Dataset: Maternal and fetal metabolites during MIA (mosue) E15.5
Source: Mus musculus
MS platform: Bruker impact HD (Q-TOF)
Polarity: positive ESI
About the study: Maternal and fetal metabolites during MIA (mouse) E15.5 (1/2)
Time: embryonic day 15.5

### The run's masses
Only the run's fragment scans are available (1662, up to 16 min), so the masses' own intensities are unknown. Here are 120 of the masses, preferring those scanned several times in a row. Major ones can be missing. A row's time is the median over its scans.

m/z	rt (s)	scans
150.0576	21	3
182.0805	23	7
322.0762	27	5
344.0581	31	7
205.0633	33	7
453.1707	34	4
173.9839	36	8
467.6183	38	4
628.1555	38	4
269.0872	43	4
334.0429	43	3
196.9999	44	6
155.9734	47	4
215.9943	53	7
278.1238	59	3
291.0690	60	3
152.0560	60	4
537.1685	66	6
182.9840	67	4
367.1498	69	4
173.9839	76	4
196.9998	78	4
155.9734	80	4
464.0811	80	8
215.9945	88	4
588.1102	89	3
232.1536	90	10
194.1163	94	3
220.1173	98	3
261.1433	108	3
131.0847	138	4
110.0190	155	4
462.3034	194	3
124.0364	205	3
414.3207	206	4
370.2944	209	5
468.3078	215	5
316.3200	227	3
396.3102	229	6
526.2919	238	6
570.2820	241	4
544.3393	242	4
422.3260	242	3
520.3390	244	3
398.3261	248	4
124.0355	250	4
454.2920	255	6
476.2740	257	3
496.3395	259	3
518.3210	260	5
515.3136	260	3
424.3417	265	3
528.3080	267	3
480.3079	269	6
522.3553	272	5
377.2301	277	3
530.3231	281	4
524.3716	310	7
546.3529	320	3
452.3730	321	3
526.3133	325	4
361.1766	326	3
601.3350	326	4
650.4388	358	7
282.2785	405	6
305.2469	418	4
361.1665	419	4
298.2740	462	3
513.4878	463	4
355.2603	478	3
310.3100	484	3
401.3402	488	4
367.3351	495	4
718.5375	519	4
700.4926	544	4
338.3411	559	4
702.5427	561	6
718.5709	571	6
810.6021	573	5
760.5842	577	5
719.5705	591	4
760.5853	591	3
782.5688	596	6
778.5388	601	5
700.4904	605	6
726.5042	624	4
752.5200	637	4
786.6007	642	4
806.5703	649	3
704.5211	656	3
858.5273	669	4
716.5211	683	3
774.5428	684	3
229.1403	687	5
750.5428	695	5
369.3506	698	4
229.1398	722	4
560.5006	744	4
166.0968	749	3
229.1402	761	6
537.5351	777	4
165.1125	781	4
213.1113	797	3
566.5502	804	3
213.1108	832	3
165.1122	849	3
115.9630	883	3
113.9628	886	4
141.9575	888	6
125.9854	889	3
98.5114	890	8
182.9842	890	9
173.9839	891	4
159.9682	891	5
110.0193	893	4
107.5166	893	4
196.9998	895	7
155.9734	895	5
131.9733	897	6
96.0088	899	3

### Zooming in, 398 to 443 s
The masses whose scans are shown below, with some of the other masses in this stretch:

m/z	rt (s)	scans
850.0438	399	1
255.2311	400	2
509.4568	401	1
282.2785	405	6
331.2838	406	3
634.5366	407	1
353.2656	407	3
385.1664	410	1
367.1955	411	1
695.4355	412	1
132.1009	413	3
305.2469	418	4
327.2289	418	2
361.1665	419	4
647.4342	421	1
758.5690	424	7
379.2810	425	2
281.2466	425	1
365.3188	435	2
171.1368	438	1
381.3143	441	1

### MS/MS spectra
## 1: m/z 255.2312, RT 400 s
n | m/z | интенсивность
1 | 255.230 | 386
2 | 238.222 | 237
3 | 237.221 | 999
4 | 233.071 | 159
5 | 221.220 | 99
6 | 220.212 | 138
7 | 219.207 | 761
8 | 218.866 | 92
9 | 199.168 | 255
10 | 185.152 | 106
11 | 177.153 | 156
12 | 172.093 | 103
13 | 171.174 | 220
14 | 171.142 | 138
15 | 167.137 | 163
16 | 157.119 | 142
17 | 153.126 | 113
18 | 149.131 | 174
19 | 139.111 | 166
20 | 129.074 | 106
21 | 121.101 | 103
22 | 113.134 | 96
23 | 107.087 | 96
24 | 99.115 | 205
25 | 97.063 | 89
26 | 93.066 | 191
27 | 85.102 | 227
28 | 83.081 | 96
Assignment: The ion is C16H31O2+.

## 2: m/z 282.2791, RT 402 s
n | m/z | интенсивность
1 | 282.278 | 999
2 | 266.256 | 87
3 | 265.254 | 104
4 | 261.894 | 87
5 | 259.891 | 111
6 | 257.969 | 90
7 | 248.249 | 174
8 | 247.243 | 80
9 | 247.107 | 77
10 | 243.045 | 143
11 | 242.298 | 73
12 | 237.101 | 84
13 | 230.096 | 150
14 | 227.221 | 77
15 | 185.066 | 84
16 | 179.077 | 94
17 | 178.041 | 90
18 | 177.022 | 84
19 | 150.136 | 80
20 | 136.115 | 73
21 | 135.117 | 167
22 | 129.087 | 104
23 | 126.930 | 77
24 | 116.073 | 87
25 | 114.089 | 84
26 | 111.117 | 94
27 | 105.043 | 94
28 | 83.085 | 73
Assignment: Tentative composition C18H36NO+.

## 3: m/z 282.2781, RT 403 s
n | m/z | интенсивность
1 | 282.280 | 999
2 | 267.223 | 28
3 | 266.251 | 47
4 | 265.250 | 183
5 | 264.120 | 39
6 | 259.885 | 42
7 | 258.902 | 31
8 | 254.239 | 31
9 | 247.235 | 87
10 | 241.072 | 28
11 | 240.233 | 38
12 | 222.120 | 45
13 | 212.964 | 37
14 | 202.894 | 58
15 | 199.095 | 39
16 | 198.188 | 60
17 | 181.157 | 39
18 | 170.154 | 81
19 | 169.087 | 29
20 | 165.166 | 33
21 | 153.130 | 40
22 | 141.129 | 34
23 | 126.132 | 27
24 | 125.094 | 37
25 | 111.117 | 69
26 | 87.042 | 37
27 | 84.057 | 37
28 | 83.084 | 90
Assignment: A weak lead: FA 18:1 amide, C18H35NO, [M+H]+.

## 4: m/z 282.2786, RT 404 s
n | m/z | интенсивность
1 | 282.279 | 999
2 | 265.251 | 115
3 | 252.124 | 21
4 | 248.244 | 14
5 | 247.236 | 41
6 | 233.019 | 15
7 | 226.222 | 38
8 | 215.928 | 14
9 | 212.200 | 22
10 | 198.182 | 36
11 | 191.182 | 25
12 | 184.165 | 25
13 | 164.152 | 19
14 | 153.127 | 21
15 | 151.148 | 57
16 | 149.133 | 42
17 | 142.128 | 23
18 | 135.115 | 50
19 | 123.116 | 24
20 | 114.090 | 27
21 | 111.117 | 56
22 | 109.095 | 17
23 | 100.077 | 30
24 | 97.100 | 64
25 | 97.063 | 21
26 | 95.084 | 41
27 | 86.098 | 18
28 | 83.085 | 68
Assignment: A weak lead: FA 18:1 amide, C18H35NO, [M+H]+.
Fragment ions:
- 282.279 = C18H36NO+ precursor
- 265.251 = C18H33O+ (loss of NH3)
- 212.200 = C13H26NO+ (loss of C5H10)
- 153.127 = C10H17O+
- 151.148 = C11H19+
- 149.133 = C11H17+
- 123.116 = C9H15+
- 114.090 = C6H12NO+
- 111.117 = C8H15+
- 97.100 = C7H13+
- 95.084 = C7H11+
- 83.085 = C6H11+

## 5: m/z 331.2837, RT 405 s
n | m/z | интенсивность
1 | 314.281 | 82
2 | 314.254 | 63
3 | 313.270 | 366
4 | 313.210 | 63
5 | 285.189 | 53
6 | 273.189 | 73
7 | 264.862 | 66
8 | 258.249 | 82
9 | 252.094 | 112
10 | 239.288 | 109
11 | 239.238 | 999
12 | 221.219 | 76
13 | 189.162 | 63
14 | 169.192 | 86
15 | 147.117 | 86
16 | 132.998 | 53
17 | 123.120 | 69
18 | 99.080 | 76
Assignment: The ion is C19H39O4+.

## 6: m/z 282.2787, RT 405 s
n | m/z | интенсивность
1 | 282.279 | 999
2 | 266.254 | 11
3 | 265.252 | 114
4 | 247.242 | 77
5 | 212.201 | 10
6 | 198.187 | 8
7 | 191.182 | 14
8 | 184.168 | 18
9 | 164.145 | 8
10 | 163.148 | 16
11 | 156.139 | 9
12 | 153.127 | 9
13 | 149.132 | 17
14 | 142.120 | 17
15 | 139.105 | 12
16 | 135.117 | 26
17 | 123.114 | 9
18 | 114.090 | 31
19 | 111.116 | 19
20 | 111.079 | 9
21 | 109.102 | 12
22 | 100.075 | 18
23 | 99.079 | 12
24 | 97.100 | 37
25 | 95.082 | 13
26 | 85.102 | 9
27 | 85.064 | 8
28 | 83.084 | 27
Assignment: A weak lead: FA 18:1 amide, C18H35NO, [M+H]+.
Fragment ions:
- 282.279 = C18H36NO+ precursor
- 265.252 = C18H33O+ (loss of NH3)
- 212.201 = C13H26NO+ (loss of C5H10)
- 184.168 = C11H22NO+ (loss of C7H14)
- 153.127 = C10H17O+
- 149.132 = C11H17+
- 135.117 = C10H15+
- 111.116 = C8H15+
- 111.079 = C7H11O+
- 109.102 = C8H13+
- 100.075 = C5H10NO+
- 99.079 = C6H11O+
- 97.100 = C7H13+
- 85.064 = C5H9O+

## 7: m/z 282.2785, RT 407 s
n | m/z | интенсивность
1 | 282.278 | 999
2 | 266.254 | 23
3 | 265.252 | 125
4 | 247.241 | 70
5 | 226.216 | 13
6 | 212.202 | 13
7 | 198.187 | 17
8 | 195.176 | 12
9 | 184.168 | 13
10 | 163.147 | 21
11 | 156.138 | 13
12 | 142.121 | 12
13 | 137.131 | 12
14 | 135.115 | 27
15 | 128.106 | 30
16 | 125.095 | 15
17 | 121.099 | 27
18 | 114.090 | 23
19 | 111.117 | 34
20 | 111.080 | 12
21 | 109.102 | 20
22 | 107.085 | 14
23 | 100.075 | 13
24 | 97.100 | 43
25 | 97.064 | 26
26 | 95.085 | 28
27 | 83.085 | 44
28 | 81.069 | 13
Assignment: A weak lead: FA 18:1 amide, C18H35NO, [M+H]+.
Fragment ions:
- 282.278 = C18H36NO+ precursor
- 265.252 = C18H33O+ (loss of NH3)
- 247.241 = C18H31+ (loss of H2O + NH3)
- 226.216 = C14H28NO+ (loss of C4H8)
- 184.168 = C11H22NO+ (loss of C7H14)
- 156.138 = C9H18NO+
- 142.121 = C8H16NO+
- 128.106 = C7H14NO+
- 125.095 = C8H13O+
- 111.117 = C8H15+
- 111.080 = C7H11O+
- 107.085 = C8H11+
- 100.075 = C5H10NO+
- 97.100 = C7H13+
- 97.064 = C6H9O+
- 95.085 = C7H11+
- 83.085 = C6H11+
- 81.069 = C6H9+

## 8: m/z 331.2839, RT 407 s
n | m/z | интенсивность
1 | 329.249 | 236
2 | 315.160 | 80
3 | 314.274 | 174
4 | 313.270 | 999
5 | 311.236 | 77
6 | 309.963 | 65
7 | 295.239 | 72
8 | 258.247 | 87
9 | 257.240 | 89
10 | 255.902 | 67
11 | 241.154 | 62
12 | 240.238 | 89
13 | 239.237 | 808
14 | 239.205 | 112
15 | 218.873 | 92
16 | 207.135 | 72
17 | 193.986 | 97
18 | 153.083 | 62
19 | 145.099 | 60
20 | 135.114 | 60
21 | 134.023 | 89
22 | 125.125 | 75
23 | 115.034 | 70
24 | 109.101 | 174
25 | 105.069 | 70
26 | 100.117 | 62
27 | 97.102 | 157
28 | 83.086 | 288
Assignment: Ion C19H39O4+, likely [M+H]+ of C19H38O4; structure open.

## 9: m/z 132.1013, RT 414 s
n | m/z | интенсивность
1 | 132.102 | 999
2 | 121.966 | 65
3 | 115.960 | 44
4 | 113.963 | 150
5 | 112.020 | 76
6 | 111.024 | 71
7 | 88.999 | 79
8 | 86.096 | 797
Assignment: Ion C6H14NO2+, likely [M+H]+ of C6H13NO2; structure open. Likely class: Carboxylic acids and derivatives. This scan alone may not settle the call.
Candidates for C6H13NO2 [M+H]+, with the chance of each:
- Isoleucine, CCC(C)C(N)C(=O)O (0.27)
- Leucine, CC(C)CC(N)C(=O)O (0.04)
- 2-(propylamino)propanoic acid, CCCNC(C)C(=O)O (0.03)
- other (0.66)
Fragment ions:
- 132.102 = C6H14NO2+ precursor
- 86.096 = C5H12N+ (loss of CH2O2)

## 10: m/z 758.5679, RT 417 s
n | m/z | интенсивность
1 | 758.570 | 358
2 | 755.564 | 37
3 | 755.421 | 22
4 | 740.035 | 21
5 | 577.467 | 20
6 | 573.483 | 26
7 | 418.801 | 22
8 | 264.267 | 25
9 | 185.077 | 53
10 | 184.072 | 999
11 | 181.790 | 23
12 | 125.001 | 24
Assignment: Level 3: PC 34:2 | C42H80NO8P | [M+H]+.
Fragment ions:
- 758.570 = C42H81NO8P+ precursor
- 184.072 = C5H15NO4P+

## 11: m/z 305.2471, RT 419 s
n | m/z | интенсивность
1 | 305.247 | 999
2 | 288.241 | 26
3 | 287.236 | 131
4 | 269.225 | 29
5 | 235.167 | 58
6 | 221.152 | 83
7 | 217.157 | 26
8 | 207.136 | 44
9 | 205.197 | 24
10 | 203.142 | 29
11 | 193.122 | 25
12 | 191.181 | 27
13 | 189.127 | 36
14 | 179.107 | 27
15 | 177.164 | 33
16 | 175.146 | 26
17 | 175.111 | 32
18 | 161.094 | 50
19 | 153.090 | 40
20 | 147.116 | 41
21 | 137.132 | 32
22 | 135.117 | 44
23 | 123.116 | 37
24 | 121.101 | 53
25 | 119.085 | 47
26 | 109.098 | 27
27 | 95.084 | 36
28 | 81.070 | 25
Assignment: The ion is C20H33O2+.
Fragment ions:
- 305.247 = C20H33O2+ precursor
- 287.236 = C20H31O+ (loss of H2O)
- 269.225 = C20H29+ (loss of 2 H2O)
- 235.167 = C15H23O2+ (loss of C5H10)
- 221.152 = C14H21O2+ (loss of C6H12)
- 217.157 = C15H21O+ (loss of C5H12O)
- 207.136 = C13H19O2+ (loss of C7H14)
- 203.142 = C14H19O+
- 193.122 = C12H17O2+
- 189.127 = C13H17O+
- 179.107 = C11H15O2+
- 177.164 = C13H21+
- 175.146 = C13H19+
- 175.111 = C12H15O+
- 153.090 = C9H13O2+
- 147.116 = C11H15+
- 137.132 = C10H17+
- 123.116 = C9H15+
- 121.101 = C9H13+
- 119.085 = C9H11+
- 81.070 = C6H9+

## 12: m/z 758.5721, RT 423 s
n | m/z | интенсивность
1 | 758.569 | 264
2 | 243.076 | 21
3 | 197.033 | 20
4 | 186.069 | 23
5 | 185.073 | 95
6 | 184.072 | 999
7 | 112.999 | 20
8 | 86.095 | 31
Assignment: Fragments are those of a phosphatidylcholine. Mass fits PC 34:2, C42H80NO8P, as [M+H]+. Sum composition; the individual chains are not resolved.
Fragment ions:
- 758.569 = C42H81NO8P+ precursor
- 184.072 = C5H15NO4P+

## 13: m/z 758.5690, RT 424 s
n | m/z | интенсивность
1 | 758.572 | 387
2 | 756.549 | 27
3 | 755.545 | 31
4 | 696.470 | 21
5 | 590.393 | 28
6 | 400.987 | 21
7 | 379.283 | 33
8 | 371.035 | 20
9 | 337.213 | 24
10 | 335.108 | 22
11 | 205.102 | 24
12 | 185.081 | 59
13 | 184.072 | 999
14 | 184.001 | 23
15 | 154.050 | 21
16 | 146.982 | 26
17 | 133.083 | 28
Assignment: Lipid PC 34:2 (C42H80NO8P, [M+H]+); chains and positions are not fixed.
Fragment ions:
- 758.572 = C42H81NO8P+ precursor
- 184.072 = C5H15NO4P+

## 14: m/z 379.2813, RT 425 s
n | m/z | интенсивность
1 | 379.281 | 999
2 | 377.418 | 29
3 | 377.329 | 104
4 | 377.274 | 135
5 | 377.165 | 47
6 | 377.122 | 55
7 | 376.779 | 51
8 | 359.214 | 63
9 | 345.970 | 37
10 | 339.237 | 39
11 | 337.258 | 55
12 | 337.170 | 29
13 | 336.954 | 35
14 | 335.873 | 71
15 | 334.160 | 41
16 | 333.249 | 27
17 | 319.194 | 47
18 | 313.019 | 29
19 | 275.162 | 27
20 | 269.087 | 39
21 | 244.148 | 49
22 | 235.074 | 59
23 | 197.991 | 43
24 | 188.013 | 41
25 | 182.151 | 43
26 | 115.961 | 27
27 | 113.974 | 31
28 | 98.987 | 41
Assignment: Tentative composition C23H39O4+. This scan alone may not settle the call.

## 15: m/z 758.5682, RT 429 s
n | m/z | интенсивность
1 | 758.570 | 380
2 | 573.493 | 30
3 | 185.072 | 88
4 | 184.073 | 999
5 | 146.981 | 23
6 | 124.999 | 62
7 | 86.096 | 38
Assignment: A weak lead: PC 34:2, C42H80NO8P, [M+H]+.
Fragment ions:
- 758.570 = C42H81NO8P+ precursor
- 184.073 = C5H15NO4P+
- 124.999 = C2H6O4P+

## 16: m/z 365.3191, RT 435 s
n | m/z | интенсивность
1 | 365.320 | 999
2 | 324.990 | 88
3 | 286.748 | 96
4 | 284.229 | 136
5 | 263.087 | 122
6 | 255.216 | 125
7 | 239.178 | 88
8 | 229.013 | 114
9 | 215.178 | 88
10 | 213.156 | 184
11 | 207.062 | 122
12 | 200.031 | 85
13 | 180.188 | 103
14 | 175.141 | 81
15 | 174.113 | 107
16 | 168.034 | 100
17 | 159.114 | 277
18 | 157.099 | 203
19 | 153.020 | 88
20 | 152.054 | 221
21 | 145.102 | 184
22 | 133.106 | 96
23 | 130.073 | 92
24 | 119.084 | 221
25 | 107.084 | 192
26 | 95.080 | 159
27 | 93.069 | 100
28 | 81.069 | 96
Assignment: By mass alone: 119.084 C9H11+, 93.069 C7H9+, 81.069 C6H9+. No confident formula. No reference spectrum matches.

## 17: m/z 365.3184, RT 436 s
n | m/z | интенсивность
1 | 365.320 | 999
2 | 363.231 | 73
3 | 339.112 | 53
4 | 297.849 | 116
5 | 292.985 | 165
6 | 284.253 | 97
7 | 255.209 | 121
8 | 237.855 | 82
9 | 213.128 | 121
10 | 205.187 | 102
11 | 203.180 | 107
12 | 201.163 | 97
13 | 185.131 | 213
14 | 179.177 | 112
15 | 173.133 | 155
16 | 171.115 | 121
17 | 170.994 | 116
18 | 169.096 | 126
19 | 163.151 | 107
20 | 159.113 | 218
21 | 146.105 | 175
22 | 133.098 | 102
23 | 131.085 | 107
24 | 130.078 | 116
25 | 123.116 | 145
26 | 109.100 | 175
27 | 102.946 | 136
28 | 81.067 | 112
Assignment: Tentative composition C27H41+. The call may need more than this one scan.

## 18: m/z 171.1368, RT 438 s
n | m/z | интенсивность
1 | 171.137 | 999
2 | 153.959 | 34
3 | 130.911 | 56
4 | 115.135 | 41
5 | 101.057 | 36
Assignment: Tentative composition C10H19O2+. This scan alone may not settle the call.

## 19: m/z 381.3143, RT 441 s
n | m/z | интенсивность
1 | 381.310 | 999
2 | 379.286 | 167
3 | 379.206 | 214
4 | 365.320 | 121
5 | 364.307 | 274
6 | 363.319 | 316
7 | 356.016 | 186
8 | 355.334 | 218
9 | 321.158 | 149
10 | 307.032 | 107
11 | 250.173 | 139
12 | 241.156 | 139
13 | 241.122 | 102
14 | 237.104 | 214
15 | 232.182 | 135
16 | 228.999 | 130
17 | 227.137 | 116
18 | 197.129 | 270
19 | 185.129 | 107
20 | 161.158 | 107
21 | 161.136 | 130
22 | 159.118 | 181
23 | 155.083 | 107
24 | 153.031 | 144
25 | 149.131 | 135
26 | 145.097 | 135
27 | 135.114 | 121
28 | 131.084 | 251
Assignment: By mass alone: 149.131 C11H17+, 131.084 C10H11+. No confident formula. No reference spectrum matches.

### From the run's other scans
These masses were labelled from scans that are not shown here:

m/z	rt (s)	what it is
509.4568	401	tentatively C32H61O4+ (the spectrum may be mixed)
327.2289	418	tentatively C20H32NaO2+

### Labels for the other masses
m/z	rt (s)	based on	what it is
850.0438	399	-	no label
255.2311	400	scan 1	probably C16H31O2+
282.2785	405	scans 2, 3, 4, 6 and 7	tentatively FA 18:1 amide, C18H35NO [M+H]+, usually a lab contaminant
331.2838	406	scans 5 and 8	probably C19H38O4 [M+H]+
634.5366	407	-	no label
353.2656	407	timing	probably [M+Na]+ of the molecule that gives 331.2838 (C19H38O4)
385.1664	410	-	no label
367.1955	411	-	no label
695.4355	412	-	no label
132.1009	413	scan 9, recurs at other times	probably C6H13NO2 [M+H]+ (perhaps background, or a peak's tail)
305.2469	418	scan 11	C20H33O2+
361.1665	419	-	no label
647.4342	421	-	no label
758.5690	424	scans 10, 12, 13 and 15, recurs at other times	PC 34:2, C42H80NO8P [M+H]+ (perhaps background, or a peak's tail)
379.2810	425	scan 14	tentatively C23H39O4+
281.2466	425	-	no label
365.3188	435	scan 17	tentatively C27H41+
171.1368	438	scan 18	tentatively C10H19O2+
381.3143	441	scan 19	no label

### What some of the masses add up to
- At 406 s, 2 masses probably come from one molecule, C19H38O4: 331.2838 [M+H]+ and 353.2656 [M+Na]+.